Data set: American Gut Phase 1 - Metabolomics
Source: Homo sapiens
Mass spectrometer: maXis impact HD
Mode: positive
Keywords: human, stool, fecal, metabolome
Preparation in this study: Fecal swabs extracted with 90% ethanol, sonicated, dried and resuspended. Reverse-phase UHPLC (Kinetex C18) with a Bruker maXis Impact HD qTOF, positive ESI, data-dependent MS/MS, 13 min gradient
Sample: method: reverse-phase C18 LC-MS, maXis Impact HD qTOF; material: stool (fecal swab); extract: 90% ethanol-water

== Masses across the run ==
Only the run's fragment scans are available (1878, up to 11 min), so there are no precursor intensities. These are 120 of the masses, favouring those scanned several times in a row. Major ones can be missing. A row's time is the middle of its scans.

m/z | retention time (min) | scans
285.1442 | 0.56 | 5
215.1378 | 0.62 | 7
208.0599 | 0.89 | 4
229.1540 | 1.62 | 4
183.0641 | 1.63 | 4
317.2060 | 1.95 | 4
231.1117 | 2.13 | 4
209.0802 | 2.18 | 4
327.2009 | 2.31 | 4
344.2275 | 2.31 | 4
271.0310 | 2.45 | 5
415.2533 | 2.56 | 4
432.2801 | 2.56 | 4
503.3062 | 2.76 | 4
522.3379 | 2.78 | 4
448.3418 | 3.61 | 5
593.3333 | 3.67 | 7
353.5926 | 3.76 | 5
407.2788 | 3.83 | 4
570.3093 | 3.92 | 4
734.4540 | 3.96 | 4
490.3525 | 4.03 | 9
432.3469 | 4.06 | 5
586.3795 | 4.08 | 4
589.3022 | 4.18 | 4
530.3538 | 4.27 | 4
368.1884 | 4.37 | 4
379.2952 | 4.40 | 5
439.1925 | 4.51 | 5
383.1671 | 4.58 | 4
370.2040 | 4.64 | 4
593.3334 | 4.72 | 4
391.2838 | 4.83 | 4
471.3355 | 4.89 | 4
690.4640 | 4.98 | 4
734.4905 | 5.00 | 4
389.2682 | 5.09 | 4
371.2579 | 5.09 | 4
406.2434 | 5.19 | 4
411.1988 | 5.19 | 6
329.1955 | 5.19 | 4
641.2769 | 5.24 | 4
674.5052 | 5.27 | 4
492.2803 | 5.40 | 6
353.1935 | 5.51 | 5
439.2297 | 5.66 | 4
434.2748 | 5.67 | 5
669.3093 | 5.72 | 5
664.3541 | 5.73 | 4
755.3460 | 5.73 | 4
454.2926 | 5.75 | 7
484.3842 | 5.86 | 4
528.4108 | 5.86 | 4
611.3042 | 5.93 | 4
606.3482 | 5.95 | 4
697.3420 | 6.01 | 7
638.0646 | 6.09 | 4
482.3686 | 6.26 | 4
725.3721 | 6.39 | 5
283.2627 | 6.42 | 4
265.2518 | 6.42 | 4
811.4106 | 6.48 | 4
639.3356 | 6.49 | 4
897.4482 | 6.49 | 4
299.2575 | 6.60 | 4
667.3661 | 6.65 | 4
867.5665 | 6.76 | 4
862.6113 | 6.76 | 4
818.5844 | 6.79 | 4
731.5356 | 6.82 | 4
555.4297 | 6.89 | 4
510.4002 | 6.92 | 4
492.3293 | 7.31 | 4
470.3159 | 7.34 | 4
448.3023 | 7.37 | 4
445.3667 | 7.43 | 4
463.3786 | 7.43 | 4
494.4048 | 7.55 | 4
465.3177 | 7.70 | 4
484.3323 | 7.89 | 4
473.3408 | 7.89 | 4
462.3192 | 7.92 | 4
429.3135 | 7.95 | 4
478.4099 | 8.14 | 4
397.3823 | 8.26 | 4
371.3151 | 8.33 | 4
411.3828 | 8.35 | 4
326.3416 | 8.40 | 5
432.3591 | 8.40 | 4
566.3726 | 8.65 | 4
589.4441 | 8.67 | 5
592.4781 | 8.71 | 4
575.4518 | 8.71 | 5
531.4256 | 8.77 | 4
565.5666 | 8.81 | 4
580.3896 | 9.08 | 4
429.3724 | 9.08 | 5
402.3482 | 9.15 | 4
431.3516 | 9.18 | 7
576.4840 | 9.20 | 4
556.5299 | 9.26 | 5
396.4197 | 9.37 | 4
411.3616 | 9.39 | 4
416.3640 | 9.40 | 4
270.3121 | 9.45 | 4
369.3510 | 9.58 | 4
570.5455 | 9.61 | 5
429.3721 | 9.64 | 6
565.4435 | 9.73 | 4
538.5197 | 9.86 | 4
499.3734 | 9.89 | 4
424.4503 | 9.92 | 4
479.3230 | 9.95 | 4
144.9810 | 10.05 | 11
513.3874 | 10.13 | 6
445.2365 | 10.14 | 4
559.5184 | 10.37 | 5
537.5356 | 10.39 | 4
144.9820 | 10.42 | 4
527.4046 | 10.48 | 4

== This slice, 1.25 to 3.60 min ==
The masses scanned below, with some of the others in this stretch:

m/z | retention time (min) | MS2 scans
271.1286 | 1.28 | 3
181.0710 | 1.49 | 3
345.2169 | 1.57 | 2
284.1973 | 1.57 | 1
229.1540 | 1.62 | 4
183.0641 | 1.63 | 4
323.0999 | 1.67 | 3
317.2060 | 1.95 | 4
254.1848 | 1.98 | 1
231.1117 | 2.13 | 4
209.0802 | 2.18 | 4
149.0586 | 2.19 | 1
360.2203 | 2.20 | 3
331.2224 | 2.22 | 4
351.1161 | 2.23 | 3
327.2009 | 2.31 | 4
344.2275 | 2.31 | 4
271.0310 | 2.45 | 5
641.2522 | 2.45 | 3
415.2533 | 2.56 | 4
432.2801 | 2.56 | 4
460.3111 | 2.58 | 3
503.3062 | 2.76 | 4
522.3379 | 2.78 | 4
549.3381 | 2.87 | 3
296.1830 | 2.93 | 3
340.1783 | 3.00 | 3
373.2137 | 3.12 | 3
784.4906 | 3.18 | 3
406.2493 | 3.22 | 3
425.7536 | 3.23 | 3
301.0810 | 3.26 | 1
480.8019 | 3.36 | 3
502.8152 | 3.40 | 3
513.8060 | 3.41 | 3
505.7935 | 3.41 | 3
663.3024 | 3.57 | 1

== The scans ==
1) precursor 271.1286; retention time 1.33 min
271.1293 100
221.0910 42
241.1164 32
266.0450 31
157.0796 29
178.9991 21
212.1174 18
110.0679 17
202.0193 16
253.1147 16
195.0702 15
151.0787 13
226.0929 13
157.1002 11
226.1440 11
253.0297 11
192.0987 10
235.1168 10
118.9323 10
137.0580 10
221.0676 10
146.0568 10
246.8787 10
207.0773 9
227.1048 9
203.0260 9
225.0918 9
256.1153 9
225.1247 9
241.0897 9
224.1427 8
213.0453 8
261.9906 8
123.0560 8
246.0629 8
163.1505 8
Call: Ion formula probably C12H19N2O5+.

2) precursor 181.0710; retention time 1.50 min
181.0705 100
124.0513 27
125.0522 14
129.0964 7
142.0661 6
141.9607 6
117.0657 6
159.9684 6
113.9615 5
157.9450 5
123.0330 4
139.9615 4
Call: Ion formula probably C7H9N4O2+. A better scan would help confirm this.

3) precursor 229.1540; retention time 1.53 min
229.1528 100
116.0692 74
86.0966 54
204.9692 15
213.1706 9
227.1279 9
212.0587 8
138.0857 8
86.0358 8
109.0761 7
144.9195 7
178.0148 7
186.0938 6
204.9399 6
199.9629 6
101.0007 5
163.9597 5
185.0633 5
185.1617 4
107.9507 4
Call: Ion C11H21N2O3+, likely [M+H]+ of C11H20N2O3; structure open. Class: Carboxylic acids and derivatives. A better scan would help confirm this.
Peaks:
  86.0966 C5H12N+
  109.0761 C6H9N2+
  116.0692 C5H10NO2+
  229.1528 C11H21N2O3+ precursor

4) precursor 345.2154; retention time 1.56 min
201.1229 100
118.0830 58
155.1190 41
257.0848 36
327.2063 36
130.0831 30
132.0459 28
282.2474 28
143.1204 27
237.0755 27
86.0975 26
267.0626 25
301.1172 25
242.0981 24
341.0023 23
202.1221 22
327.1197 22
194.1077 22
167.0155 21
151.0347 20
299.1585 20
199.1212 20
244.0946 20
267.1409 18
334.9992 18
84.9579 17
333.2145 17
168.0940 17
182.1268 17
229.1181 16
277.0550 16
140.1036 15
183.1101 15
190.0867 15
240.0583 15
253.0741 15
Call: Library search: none. No formula scored well.

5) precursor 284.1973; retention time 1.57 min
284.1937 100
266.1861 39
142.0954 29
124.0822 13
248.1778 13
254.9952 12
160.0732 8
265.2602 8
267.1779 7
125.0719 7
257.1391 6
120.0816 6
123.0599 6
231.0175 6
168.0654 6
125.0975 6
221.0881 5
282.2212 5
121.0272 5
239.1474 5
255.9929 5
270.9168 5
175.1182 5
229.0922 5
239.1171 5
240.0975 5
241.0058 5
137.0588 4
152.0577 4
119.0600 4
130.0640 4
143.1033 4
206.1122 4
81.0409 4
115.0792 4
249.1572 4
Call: Ion formula probably C14H26N3O3+.

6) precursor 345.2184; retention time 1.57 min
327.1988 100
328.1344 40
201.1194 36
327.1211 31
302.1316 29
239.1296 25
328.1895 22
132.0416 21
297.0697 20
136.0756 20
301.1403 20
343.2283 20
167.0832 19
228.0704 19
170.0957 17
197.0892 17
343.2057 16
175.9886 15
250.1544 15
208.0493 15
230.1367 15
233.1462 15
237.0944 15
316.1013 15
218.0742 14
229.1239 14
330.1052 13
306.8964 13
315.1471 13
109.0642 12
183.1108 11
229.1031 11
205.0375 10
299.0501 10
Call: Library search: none. No formula scored well. Mass differences fit NH3 to 328.1895. By mass alone: 170.0957 C12H12N+, 136.0756 C8H10NO+. Possible markers: 136.0756 (tyrosine immonium).

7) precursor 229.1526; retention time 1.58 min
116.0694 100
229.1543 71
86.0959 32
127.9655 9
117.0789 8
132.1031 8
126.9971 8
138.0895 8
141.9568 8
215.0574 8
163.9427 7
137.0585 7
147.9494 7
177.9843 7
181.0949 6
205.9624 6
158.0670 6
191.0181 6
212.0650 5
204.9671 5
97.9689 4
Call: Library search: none. No formula scored well. By mass alone: 116.0694 C5H10NO2+, 86.0959 C5H12N+. Possible markers: 86.0959 (leucine or isoleucine immonium).

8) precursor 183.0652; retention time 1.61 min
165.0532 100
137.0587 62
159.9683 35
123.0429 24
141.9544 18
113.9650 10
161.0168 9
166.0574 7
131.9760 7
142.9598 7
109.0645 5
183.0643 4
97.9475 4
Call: Tentatively 3,5-Dihydroxyphenylpropionoic acid, O=C(O)CCc1cc(O)cc(O)c1 (C9H10O4, [M+H]+).
Peaks:
  109.0645 C7H9O+
  123.0429 C7H7O2+
  137.0587 C8H9O2+
  165.0532 C9H9O3+
  183.0643 C9H11O4+ precursor
Structure candidates for C9H10O4 [M+H]+, most likely first:
  3,5-Dihydroxyphenylpropionoic acid, O=C(O)CCc1cc(O)cc(O)c1 0.61
  not listed 0.39

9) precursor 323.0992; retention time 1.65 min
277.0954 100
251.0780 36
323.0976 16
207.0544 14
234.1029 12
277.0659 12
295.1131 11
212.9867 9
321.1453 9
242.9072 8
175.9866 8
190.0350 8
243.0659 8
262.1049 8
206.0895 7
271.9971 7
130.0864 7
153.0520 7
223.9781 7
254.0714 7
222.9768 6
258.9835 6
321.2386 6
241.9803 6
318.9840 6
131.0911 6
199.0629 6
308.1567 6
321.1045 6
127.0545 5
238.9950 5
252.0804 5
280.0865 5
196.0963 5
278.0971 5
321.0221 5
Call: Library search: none. No formula scored well. By mass alone: 130.0864 C6H12NO2+, 127.0545 C10H7+.

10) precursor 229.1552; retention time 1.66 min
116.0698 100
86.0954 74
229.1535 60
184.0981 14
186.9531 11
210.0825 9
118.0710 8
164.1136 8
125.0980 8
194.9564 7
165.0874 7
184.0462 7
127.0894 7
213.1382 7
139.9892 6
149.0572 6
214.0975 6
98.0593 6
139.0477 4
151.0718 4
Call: Ion formula probably C11H21N2O3+. Class: Carboxylic acids and derivatives.
Peaks:
  86.0954 C5H12N+
  98.0593 C5H8NO+
  116.0698 C5H10NO2+
  229.1535 C11H21N2O3+ precursor
Structure candidates for C11H20N2O3 [M+H]+, most likely first:
  H-Ile-Pro-OH, CCC(C)C(N)C(=O)N1CCCC1C(=O)O 0.15
  Leucylproline, CC(C)CC(N)C(=O)N1CCCC1C(=O)O 0.08
  not listed 0.77

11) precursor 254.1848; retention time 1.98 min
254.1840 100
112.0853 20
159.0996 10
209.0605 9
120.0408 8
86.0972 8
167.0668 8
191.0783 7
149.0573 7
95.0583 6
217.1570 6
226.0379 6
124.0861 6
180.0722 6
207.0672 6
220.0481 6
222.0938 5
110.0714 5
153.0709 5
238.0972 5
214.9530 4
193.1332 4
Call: Ion formula probably C13H24N3O2+. A better scan would help confirm this.

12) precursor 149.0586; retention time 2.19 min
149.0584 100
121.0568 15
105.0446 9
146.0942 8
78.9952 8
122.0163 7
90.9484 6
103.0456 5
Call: Ion formula probably C9H9O2+. A better scan would help confirm this.

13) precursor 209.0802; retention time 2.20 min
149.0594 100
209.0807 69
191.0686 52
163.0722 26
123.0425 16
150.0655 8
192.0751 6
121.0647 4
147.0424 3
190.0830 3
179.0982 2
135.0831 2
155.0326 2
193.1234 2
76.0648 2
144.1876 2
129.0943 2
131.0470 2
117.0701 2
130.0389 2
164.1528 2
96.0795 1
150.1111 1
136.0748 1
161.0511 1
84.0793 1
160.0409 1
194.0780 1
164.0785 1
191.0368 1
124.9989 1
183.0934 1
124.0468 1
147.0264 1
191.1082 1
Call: Composition C11H13O4+; not identified further.
Peaks:
  121.0647 C8H9O+
  123.0425 C7H7O2+
  149.0594 C9H9O2+
  191.0686 C11H11O3+
  209.0807 C11H13O4+ precursor

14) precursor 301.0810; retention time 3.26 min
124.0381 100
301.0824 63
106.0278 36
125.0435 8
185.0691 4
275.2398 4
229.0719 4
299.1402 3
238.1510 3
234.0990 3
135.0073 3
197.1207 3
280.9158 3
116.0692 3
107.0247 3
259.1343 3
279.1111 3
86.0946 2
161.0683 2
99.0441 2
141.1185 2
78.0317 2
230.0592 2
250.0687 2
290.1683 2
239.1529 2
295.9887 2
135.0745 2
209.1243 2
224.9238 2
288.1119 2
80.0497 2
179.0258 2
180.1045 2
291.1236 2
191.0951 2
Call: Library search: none. Tentative formulas, best first: C15H13N2O5+, score 0.42.

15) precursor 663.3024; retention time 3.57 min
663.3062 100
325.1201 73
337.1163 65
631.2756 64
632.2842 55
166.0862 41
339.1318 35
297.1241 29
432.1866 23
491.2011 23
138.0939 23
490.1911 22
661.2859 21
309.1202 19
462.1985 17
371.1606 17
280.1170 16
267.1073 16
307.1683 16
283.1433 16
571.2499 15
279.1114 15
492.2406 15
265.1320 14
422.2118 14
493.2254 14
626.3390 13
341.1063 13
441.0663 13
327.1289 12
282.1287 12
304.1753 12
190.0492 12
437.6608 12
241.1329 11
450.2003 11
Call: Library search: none. No formula scored well. Mass differences fit CH4O to 631.2756.

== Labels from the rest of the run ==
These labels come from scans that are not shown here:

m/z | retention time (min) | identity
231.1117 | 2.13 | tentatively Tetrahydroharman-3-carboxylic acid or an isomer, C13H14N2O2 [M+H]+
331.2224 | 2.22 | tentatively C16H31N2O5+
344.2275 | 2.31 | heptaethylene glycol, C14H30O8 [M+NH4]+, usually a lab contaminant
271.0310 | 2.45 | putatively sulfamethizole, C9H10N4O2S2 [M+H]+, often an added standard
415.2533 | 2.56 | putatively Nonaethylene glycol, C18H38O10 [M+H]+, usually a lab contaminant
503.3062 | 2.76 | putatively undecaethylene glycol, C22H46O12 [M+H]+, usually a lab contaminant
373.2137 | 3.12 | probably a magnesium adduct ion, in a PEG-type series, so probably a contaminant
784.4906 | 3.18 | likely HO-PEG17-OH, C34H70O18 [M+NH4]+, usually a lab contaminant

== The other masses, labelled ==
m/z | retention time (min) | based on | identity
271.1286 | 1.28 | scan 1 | tentatively C12H19N2O5+
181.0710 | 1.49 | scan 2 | tentatively C7H9N4O2+
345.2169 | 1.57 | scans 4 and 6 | unassigned
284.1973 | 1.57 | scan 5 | tentatively C14H26N3O3+
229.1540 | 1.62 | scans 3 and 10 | probably C11H20N2O3 [M+H]+
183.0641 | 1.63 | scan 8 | tentatively 3,5-Dihydroxyphenylpropionoic acid, C9H10O4 [M+H]+
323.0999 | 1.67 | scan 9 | unassigned
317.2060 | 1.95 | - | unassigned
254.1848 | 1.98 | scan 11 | tentatively C13H24N3O2+
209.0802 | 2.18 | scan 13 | C11H13O4+
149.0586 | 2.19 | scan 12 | tentatively C9H9O2+
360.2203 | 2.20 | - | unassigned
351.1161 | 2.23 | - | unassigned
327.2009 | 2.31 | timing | probably [M+H]+ of the molecule that gives 344.2275 (heptaethylene glycol), usually a lab contaminant
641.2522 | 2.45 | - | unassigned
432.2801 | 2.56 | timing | probably [M+NH4]+ of the molecule that gives 415.2533 (putatively Nonaethylene glycol), usually a lab contaminant
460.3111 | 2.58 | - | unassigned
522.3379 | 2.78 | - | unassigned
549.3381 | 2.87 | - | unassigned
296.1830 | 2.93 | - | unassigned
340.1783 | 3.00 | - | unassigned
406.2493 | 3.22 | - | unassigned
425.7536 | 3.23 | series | likely an ethoxylated polymer, in a series with steps of C2H4O
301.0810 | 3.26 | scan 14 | unassigned
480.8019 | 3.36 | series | likely an ethoxylated polymer, in a series with steps of C2H4O
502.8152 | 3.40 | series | likely an ethoxylated polymer, in a series with steps of C2H4O
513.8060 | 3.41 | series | likely an ethoxylated polymer, in a series with steps of C2H4O
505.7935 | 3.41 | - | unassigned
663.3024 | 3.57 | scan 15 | unassigned

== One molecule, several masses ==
- At 2.31 min, 2 masses probably come from one molecule, heptaethylene glycol (C14H30O8), usually a lab contaminant: 344.2275 [M+NH4]+ and 327.2009 [M+H]+.
- At 2.56 min, 2 masses probably come from one molecule, putatively Nonaethylene glycol (C18H38O10), usually a lab contaminant: 415.2533 [M+H]+ and 432.2801 [M+NH4]+.